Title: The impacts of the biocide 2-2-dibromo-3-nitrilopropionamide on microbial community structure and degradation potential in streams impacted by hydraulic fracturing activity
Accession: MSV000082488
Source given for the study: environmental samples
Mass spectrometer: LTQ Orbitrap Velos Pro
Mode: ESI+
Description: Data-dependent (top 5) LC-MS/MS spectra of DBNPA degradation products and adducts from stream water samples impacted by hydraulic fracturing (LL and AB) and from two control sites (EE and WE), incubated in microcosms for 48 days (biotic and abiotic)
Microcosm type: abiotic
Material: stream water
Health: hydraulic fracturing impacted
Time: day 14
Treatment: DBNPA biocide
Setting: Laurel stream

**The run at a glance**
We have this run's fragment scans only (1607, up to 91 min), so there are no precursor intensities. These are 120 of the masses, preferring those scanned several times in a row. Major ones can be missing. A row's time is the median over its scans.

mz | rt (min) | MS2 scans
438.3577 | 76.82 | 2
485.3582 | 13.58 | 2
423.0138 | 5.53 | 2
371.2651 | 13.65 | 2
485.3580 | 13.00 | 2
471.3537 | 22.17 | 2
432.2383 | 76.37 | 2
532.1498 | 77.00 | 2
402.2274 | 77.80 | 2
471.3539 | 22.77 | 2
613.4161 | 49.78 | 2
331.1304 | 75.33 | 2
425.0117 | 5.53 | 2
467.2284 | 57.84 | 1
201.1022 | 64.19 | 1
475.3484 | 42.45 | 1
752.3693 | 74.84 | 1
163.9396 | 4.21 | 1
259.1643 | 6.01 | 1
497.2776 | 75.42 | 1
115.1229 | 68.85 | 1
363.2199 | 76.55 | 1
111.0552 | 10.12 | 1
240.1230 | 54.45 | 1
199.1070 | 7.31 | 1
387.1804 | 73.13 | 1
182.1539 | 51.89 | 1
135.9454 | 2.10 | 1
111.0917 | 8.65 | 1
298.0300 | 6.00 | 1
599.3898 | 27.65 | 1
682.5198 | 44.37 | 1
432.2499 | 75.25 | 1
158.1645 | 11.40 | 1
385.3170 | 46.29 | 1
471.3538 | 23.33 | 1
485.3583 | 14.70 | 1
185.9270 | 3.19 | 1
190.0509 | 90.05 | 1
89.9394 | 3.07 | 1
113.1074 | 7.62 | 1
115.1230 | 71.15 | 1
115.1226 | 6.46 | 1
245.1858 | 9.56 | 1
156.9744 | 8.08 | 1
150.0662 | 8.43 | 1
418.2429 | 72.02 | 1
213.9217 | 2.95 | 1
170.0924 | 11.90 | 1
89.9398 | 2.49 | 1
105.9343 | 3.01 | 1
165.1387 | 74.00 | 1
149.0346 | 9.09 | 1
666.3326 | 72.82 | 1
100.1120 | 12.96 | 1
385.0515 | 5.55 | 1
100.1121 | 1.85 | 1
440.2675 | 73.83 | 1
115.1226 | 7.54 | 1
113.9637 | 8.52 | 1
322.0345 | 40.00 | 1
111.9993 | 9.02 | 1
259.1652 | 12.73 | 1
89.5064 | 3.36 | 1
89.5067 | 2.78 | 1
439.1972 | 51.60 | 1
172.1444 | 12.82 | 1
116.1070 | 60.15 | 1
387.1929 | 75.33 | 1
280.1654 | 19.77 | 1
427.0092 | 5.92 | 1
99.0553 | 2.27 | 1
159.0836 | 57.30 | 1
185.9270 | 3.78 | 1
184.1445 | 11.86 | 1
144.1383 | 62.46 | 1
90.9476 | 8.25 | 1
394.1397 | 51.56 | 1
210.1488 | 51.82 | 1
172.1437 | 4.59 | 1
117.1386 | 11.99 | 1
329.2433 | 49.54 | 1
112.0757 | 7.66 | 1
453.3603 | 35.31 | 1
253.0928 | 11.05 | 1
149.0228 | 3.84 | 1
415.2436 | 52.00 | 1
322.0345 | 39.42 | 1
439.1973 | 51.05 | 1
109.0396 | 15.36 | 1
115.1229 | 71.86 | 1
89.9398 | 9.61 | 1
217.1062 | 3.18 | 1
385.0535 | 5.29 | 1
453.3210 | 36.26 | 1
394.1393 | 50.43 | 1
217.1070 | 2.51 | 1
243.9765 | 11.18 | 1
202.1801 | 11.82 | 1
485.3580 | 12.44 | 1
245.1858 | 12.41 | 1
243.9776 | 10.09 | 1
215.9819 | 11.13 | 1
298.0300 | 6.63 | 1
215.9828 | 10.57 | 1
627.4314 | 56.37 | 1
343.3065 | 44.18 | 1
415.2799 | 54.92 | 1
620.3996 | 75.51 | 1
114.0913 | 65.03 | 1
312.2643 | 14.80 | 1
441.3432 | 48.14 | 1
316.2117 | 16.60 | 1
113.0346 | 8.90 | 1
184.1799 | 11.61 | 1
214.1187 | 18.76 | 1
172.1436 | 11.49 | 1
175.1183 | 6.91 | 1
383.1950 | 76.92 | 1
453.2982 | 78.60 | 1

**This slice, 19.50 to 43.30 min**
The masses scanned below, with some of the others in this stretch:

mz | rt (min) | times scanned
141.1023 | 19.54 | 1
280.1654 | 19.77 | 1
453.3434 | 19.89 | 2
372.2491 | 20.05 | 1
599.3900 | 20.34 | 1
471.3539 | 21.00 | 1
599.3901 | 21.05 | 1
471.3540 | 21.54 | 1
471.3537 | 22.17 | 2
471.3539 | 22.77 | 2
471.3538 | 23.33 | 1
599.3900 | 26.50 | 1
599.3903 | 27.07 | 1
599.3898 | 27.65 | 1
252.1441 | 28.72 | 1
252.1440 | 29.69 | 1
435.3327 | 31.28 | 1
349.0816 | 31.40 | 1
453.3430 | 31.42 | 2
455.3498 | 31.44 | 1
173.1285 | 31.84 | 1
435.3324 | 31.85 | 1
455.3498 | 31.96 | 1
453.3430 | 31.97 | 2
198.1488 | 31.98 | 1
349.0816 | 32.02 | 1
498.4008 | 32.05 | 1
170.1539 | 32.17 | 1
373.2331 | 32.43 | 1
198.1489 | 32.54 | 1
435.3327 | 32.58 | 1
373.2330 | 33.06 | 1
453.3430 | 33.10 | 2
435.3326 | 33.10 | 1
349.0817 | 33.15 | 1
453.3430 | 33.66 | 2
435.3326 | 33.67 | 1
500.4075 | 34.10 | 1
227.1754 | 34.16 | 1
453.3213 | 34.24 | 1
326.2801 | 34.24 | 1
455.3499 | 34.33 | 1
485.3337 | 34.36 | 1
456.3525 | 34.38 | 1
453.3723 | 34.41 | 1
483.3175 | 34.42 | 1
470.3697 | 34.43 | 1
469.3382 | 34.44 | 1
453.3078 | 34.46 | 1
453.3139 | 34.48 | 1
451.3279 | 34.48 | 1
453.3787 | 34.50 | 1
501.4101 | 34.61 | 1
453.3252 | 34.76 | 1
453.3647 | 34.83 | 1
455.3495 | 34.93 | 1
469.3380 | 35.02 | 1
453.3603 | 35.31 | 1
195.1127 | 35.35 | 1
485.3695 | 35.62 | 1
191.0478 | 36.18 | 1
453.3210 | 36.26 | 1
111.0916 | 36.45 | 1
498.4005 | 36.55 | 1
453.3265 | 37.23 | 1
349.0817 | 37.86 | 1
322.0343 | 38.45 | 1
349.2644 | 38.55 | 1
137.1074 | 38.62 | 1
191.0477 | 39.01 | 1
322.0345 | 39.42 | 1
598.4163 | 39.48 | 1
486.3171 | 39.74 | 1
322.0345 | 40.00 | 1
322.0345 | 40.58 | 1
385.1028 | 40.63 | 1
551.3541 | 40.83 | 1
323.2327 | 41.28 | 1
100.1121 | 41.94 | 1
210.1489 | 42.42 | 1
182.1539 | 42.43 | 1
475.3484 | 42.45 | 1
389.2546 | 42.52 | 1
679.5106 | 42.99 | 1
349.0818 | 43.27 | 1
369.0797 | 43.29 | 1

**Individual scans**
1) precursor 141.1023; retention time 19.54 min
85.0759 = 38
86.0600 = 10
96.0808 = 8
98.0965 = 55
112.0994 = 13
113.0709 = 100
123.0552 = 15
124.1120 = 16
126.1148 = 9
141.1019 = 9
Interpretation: Fragment formulas: 113.0709 C5H9N2O+, 98.0965 C6H12N+, 86.0600 C4H8NO+, 85.0759 C4H9N2+. C7H13N2O+; most likely C7H12N2O as [M+H]+. No structure assigned.

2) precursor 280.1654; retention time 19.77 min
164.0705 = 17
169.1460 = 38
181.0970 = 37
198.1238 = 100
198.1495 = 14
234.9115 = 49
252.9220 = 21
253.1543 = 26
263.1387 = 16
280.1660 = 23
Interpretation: Assigned product ions: 263.1387 C14H19N2O3+, 253.1543 C13H21N2O3+, 198.1495 C11H20NO2+, 198.1238 C9H16N3O2+, 181.0970 C9H13N2O2+, 164.0705 C9H10NO2+. C14H22N3O3+; most likely C14H21N3O3 as [M+H]+. No structure assigned.

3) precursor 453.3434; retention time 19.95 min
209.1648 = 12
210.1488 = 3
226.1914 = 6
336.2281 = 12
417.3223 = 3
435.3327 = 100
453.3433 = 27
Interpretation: Assigned product ions: 435.3327 C24H43N4O3+, 336.2281 C18H30N3O3+, 226.1914 C12H24N3O+, 209.1648 C12H21N2O+. [M+H]+ of C24H44N4O4; best candidate, uncertain: O=C1CCCCC(=O)NCCCCCCNC(=O)CCCCC(=O)NCCCCCCN1.
Candidates for C24H44N4O4 [M+H]+, with the chance of each:
- O=C1CCCCC(=O)NCCCCCCNC(=O)CCCCC(=O)NCCCCCCN1 (64%)
- O=C1CCCCCNC(=O)CCCCCNC(=O)CCCCCNC(=O)CCCCCN1 (8%)
- something else (28%)

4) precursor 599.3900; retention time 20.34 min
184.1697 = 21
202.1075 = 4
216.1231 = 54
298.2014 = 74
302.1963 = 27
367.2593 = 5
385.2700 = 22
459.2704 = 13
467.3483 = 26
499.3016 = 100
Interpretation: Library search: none. Tentative formulas, best first: C31H55N2O9+ 0.13. Mass differences fit C5H8O4 to 467.3483.

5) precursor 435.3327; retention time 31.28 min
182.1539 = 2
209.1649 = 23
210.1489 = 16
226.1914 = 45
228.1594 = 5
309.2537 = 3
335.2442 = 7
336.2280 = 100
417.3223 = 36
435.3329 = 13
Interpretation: Tentative composition C24H43N4O3+. May be an in-source fragment.

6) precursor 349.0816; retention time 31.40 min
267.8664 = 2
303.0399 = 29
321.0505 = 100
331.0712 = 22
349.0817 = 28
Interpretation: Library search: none. Tentative formulas, best first: C19H13N2O5+ 0.78; C11H17N4O7S+ 0.10. Top candidate: [M+H]+ of C19H12N2O5. Under C19H13N2O5+: fragments: 331.0712 C19H11N2O4+, 321.0505 C17H9N2O5+. Mass differences fit H2O to 331.0712, C2H4 to 321.0505, C2H6O to 303.0399.

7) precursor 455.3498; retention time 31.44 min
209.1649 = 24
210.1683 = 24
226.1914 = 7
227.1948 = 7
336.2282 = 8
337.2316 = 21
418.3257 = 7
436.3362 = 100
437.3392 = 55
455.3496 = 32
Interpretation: Composition C24H45N4O4+; not identified further. The selected precursor is its M+2 isotope peak.

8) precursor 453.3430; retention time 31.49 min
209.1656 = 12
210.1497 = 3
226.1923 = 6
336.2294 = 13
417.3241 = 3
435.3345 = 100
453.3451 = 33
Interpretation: Assigned ions: 435.3345 C24H43N4O3+, 336.2294 C18H30N3O3+. [M+H]+ of C24H44N4O4; best candidate, uncertain: O=C1CCCCC(=O)NCCCCCCNC(=O)CCCCC(=O)NCCCCCCN1. Likely class: Lactams.
Candidates for C24H44N4O4 [M+H]+, with the chance of each:
- O=C1CCCCC(=O)NCCCCCCNC(=O)CCCCC(=O)NCCCCCCN1 (64%)
- O=C1CCCCCNC(=O)CCCCCNC(=O)CCCCCNC(=O)CCCCCN1 (8%)
- something else (28%)

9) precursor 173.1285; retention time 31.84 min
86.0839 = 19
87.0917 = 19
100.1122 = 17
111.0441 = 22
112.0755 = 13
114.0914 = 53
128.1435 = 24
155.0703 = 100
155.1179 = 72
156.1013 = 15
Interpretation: Assigned ions: 155.1179 C8H15N2O+, 114.0914 C6H12NO+, 87.0917 C4H11N2+. C8H17N2O2+; most likely C8H16N2O2 as [M+H]+. No structure assigned.

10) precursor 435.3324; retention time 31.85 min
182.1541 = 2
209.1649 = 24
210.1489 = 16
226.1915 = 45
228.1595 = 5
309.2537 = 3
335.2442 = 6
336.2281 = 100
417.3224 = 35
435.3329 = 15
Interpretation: Tentative composition C24H43N4O3+. May be an in-source fragment.

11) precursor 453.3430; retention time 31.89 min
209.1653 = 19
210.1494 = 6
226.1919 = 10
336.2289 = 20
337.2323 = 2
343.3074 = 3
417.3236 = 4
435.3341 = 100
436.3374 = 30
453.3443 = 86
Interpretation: Fragments: 435.3341 C24H43N4O3+, 336.2289 C18H30N3O3+, 209.1653 C12H21N2O+. [M+H]+ of C24H44N4O4; best candidate, uncertain: O=C1CCCCC(=O)NCCCCCCNC(=O)CCCCC(=O)NCCCCCCN1. Likely class: Lactams.
Candidates for C24H44N4O4 [M+H]+, with the chance of each:
- O=C1CCCCC(=O)NCCCCCCNC(=O)CCCCC(=O)NCCCCCCN1 (65%)
- O=C1CCCCCNC(=O)CCCCCNC(=O)CCCCCNC(=O)CCCCCN1 (8%)
- something else (27%)

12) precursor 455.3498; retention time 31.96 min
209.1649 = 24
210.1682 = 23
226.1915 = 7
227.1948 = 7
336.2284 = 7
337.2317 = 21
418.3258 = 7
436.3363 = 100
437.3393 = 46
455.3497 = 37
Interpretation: Tentative composition C24H45N4O4+. The selected precursor is its M+2 isotope peak.

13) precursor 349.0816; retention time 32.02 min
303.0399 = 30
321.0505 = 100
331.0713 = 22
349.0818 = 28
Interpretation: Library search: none. Tentative formulas, best first: C19H13N2O5+ 0.70; C17H18O6P+ 0.12; C11H17N4O7S+ 0.08. Top candidate: [M+H]+ of C19H12N2O5. Under C19H13N2O5+: fragments: 331.0713 C19H11N2O4+, 321.0505 C17H9N2O5+. Mass differences fit H2O to 331.0713, C2H4 to 321.0505, C2H6O to 303.0399.

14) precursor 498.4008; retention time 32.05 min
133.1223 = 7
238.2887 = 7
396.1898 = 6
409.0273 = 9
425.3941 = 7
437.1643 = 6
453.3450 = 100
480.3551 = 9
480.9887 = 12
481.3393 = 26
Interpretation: C26H52N5O4+; most likely C26H51N5O4 as [M+H]+. No structure assigned. This scan alone may not settle the call.

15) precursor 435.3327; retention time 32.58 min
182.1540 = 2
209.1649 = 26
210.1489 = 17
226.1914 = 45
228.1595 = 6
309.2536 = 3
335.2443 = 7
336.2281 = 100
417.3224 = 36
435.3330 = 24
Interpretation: Tentative composition C24H43N4O3+. May be an in-source fragment.

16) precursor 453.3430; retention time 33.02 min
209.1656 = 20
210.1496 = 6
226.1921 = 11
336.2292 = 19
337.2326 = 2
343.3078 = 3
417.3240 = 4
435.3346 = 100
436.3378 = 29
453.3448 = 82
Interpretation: Fragments: 435.3346 C24H43N4O3+, 209.1656 C12H21N2O+. [M+H]+ of C24H44N4O4; best candidate, uncertain: O=C1CCCCC(=O)NCCCCCCNC(=O)CCCCC(=O)NCCCCCCN1.
Candidates for C24H44N4O4 [M+H]+, with the chance of each:
- O=C1CCCCC(=O)NCCCCCCNC(=O)CCCCC(=O)NCCCCCCN1 (65%)
- O=C1CCCCCNC(=O)CCCCCNC(=O)CCCCCNC(=O)CCCCCN1 (8%)
- something else (27%)

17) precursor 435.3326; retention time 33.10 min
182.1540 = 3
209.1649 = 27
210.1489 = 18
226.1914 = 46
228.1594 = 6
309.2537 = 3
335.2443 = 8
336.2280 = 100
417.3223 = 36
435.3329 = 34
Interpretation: Tentative composition C24H43N4O3+. May be an in-source fragment.

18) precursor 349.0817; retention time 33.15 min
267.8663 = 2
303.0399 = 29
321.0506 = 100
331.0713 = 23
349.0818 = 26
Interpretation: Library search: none. Tentative formulas, best first: C19H13N2O5+ 0.72; C17H18O6P+ 0.14. Top candidate: [M+H]+ of C19H12N2O5. Under C19H13N2O5+: fragments: 331.0713 C19H11N2O4+, 321.0506 C17H9N2O5+. Mass differences fit H2O to 331.0713, C2H4 to 321.0506, C2H6O to 303.0399.

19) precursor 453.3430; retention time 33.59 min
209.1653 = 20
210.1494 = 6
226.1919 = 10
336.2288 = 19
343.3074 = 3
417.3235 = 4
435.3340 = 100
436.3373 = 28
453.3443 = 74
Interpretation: [M+H]+ of C24H44N4O4; best candidate, uncertain: O=C1CCCCC(=O)NCCCCCCNC(=O)CCCCC(=O)NCCCCCCN1.
Candidates for C24H44N4O4 [M+H]+, with the chance of each:
- O=C1CCCCC(=O)NCCCCCCNC(=O)CCCCC(=O)NCCCCCCN1 (65%)
- O=C1CCCCCNC(=O)CCCCCNC(=O)CCCCCNC(=O)CCCCCN1 (8%)
- something else (27%)

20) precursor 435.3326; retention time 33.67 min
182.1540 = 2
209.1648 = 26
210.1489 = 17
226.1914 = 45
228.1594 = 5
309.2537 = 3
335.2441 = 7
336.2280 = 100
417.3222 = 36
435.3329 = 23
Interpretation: Tentative composition C24H43N4O3+. May be an in-source fragment.

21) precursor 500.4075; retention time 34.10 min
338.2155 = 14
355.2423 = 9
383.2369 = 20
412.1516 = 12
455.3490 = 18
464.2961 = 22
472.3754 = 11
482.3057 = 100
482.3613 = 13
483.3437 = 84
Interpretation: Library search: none. Formula: undetermined. Mass differences fit C2H4 to 472.3754, C2H7N to 455.3490.

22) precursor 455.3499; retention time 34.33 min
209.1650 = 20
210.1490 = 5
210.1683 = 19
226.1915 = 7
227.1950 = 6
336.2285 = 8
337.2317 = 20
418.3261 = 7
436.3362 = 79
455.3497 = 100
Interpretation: Tentative composition C24H45N4O4+. The selected precursor is its M+2 isotope peak.

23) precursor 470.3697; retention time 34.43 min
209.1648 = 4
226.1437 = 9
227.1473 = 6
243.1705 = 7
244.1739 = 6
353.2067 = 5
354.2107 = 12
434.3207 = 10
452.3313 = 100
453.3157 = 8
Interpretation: Composition C24H48N5O4+; not identified further. This scan alone may not settle the call.

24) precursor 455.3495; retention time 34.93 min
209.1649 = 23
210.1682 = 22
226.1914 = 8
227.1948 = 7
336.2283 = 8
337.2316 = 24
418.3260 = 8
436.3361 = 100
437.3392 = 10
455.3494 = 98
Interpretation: Tentative composition C24H45N4O4+. The selected precursor is its M+2 isotope peak.

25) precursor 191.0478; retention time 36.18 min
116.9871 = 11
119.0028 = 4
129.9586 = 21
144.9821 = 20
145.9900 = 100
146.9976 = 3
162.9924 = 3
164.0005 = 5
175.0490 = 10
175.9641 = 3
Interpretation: Likely metal adduct ion.

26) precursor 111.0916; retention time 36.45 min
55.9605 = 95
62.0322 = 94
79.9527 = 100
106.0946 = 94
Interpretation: Composition C6H11N2+; not identified further. Some main peaks are unassigned, so the spectrum may be mixed.

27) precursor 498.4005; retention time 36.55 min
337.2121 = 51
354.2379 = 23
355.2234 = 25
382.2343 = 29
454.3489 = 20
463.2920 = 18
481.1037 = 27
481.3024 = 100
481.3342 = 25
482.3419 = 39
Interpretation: Composition C26H52N5O4+; not identified further. This scan alone may not settle the call. Some main peaks are unassigned, so the spectrum may be mixed.

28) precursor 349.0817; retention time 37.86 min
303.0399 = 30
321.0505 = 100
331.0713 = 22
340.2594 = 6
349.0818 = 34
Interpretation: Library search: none. Tentative formulas, best first: C19H13N2O5+ 0.69; C17H18O6P+ 0.16. Top candidate: [M+H]+ of C19H12N2O5. Under C19H13N2O5+: fragment formulas: 331.0713 C19H11N2O4+, 321.0505 C17H9N2O5+. Mass differences fit H2O to 331.0713, C2H4 to 321.0505, C2H6O to 303.0399.

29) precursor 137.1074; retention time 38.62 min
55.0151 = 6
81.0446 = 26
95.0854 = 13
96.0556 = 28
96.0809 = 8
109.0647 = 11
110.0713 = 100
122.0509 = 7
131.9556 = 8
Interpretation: Fragment formulas: 96.0809 C6H10N+, 95.0854 C7H11+, 81.0446 C4H5N2+. Tentative composition C8H13N2+. Some main peaks are unassigned, so the spectrum may be mixed.

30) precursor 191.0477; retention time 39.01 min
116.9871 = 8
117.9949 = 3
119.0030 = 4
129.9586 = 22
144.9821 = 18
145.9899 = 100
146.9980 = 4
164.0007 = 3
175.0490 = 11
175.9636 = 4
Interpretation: Likely metal adduct ion.

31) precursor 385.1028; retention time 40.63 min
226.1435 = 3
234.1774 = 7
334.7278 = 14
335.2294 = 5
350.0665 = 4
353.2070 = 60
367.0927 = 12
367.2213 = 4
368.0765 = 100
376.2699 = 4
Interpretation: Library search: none. Formula: undetermined. Mass differences fit NH3 to 368.0765, H2O to 367.0927.

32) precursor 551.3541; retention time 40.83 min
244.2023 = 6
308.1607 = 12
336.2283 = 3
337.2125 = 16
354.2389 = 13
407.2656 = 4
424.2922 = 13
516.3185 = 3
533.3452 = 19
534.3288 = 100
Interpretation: Fragments: 534.3288 C27H44N5O6+, 533.3452 C27H45N6O5+, 424.2922 C21H38N5O4+, 337.2125 C18H29N2O4+. Tentative composition C27H47N6O6+.

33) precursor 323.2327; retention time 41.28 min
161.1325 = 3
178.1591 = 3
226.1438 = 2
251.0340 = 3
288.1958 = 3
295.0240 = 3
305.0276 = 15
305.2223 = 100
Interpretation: Tentative composition C18H31N2O3+.

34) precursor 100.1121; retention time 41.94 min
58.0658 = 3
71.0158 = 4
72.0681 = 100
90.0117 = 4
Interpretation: Composition C6H14N+; not identified further. Some main peaks are unassigned, so the spectrum may be mixed.

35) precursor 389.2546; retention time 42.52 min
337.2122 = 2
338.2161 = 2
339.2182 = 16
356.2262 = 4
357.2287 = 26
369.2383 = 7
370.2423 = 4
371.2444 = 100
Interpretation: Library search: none. Tentative formulas, best first: C20H37O7+ 0.60; C21H33N4O3+ 0.38. Top candidate: [M+H]+ of C20H36O7. Under C20H37O7+: assigned product ions: 371.2444 C20H35O6+, 357.2287 C19H33O6+. Mass differences fit H2O to 371.2444, CH4O to 357.2287.

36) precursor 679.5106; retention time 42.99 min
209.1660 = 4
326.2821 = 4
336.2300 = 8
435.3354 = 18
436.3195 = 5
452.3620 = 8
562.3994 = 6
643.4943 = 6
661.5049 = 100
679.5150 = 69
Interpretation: Fragments: 661.5049 C36H65N6O5+, 452.3620 C24H46N5O3+, 435.3354 C24H43N4O3+. [M+H]+ of C36H66N6O6; best candidate, uncertain: O=C1CCCCC(=O)NCCCCCCNC(=O)CCCCC(=O)NCCCCCCNC(=O)CCCCC(=O)NCCCCCCN1.
Candidates for C36H66N6O6 [M+H]+, with the chance of each:
- O=C1CCCCC(=O)NCCCCCCNC(=O)CCCCC(=O)NCCCCCCNC(=O)CCCCC(=O)NCCCCCCN1 (64%)
- something else (36%)

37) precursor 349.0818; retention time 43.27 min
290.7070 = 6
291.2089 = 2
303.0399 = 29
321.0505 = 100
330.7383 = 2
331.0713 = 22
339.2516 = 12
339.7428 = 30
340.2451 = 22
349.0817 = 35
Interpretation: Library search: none. Tentative formulas, best first: C19H13N2O5+ 0.59; C17H18O6P+ 0.16. Top candidate: [M+H]+ of C19H12N2O5. Under C19H13N2O5+: fragments: 331.0713 C19H11N2O4+, 321.0505 C17H9N2O5+. Mass differences fit H2O to 331.0713, C2H4 to 321.0505, C2H6O to 303.0399.

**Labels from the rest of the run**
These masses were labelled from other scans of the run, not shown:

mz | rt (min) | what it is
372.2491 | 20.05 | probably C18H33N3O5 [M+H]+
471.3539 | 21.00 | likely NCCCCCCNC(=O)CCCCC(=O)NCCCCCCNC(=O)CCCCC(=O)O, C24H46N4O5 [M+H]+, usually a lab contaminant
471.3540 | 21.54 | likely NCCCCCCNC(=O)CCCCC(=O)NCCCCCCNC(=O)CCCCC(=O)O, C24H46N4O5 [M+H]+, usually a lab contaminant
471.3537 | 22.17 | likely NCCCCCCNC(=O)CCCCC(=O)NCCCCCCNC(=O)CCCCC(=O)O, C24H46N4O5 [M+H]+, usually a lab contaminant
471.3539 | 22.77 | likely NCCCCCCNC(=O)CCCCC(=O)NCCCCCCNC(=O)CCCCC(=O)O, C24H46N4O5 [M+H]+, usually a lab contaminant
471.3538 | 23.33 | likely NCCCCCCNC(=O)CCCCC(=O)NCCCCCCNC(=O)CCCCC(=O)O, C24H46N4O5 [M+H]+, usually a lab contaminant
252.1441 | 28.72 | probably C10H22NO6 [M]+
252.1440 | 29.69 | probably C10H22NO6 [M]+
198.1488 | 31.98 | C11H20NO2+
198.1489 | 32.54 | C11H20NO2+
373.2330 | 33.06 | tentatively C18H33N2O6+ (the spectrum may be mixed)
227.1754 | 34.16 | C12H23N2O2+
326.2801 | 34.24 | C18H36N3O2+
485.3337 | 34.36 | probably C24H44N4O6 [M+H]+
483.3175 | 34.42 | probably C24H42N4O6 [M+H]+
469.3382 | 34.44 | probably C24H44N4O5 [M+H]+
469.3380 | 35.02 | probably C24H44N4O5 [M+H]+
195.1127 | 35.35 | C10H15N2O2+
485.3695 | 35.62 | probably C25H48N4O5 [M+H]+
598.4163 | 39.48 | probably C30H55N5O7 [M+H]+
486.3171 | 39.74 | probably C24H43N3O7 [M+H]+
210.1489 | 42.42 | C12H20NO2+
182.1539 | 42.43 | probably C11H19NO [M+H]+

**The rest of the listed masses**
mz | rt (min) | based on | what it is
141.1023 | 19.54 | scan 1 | probably C7H12N2O [M+H]+
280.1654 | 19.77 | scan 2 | probably C14H21N3O3 [M+H]+
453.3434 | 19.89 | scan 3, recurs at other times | tentatively O=C1CCCCC(=O)NCCCCCCNC(=O)CCCCC(=O)NCCCCCCN1, C24H44N4O4 [M+H]+, usually a lab contaminant (perhaps background, or a peak's tail)
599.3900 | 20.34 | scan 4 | unknown
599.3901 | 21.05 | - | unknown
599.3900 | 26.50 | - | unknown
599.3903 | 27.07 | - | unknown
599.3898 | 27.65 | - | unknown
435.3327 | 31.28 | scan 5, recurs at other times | tentatively C24H43N4O3+ (perhaps background, or a peak's tail)
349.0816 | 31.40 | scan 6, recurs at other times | unknown (perhaps background, or a peak's tail)
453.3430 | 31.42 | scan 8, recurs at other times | tentatively O=C1CCCCC(=O)NCCCCCCNC(=O)CCCCC(=O)NCCCCCCN1, C24H44N4O4 [M+H]+, usually a lab contaminant (perhaps background, or a peak's tail)
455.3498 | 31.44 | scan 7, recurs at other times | perhaps an isotope peak of C24H45N4O4+ (perhaps background, or a peak's tail)
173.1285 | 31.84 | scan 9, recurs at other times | probably C8H16N2O2 [M+H]+ (perhaps background, or a peak's tail)
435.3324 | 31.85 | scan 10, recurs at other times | tentatively C24H43N4O3+ (perhaps background, or a peak's tail)
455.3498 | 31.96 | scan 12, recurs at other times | perhaps an isotope peak of C24H45N4O4+ (perhaps background, or a peak's tail)
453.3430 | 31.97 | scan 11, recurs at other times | tentatively O=C1CCCCC(=O)NCCCCCCNC(=O)CCCCC(=O)NCCCCCCN1, C24H44N4O4 [M+H]+, usually a lab contaminant (perhaps background, or a peak's tail)
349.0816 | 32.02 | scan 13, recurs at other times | unknown (perhaps background, or a peak's tail)
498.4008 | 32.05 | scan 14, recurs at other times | probably C26H51N5O4 [M+H]+ (perhaps background, or a peak's tail)
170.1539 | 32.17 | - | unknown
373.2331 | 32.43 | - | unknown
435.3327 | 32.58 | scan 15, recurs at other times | tentatively C24H43N4O3+ (perhaps background, or a peak's tail)
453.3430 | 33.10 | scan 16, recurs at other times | tentatively O=C1CCCCC(=O)NCCCCCCNC(=O)CCCCC(=O)NCCCCCCN1, C24H44N4O4 [M+H]+, usually a lab contaminant (perhaps background, or a peak's tail)
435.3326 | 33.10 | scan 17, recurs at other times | tentatively C24H43N4O3+ (perhaps background, or a peak's tail)
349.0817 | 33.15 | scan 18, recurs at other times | unknown (perhaps background, or a peak's tail)
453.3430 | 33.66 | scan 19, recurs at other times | tentatively O=C1CCCCC(=O)NCCCCCCNC(=O)CCCCC(=O)NCCCCCCN1, C24H44N4O4 [M+H]+, usually a lab contaminant (perhaps background, or a peak's tail)
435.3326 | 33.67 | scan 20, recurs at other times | tentatively C24H43N4O3+ (perhaps background, or a peak's tail)
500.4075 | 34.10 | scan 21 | unknown
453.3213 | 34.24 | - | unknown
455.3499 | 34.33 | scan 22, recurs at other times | perhaps an isotope peak of C24H45N4O4+ (perhaps background, or a peak's tail)
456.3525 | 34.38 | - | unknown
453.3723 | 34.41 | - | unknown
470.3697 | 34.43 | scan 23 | probably C24H48N5O4+
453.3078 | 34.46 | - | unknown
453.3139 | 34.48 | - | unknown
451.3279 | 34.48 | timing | probably [M+H-H2O]+ of the molecule that gives 469.3382 (C24H44N4O5)
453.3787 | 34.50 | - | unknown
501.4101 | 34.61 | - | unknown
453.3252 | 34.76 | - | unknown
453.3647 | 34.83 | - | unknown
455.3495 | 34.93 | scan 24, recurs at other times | perhaps an isotope peak of C24H45N4O4+ (perhaps background, or a peak's tail)
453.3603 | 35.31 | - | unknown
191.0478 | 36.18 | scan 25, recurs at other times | probably a metal adduct ion (perhaps background, or a peak's tail)
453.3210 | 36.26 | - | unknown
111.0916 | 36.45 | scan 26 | probably C6H11N2+ (the spectrum may be mixed)
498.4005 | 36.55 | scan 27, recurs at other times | probably C26H52N5O4+ (the spectrum may be mixed) (perhaps background, or a peak's tail)
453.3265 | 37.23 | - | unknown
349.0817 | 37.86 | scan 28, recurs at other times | unknown (perhaps background, or a peak's tail)
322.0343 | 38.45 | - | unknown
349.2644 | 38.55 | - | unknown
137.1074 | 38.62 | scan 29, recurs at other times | tentatively C8H13N2+ (the spectrum may be mixed) (perhaps background, or a peak's tail)
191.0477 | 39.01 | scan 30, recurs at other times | probably a metal adduct ion (perhaps background, or a peak's tail)
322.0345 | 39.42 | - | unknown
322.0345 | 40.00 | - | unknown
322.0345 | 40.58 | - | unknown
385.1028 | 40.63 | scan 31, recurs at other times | unknown (perhaps background, or a peak's tail)
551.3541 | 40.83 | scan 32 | tentatively C27H47N6O6+
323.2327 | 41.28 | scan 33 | tentatively C18H31N2O3+
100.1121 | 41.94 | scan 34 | probably C6H14N+ (the spectrum may be mixed)
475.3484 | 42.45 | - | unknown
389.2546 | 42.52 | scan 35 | unknown
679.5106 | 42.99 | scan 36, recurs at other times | tentatively O=C1CCCCC(=O)NCCCCCCNC(=O)CCCCC(=O)NCCCCCCNC(=O)CCCCC(=O)NCCCCCCN1, C36H66N6O6 [M+H]+, usually a lab contaminant (perhaps background, or a peak's tail)
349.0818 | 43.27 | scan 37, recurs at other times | unknown (perhaps background, or a peak's tail)
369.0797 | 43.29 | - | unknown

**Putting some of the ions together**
- At 34.44 min, 2 masses probably come from one molecule, C24H44N4O5: 469.3382 [M+H]+ and 451.3279 [M+H-H2O]+.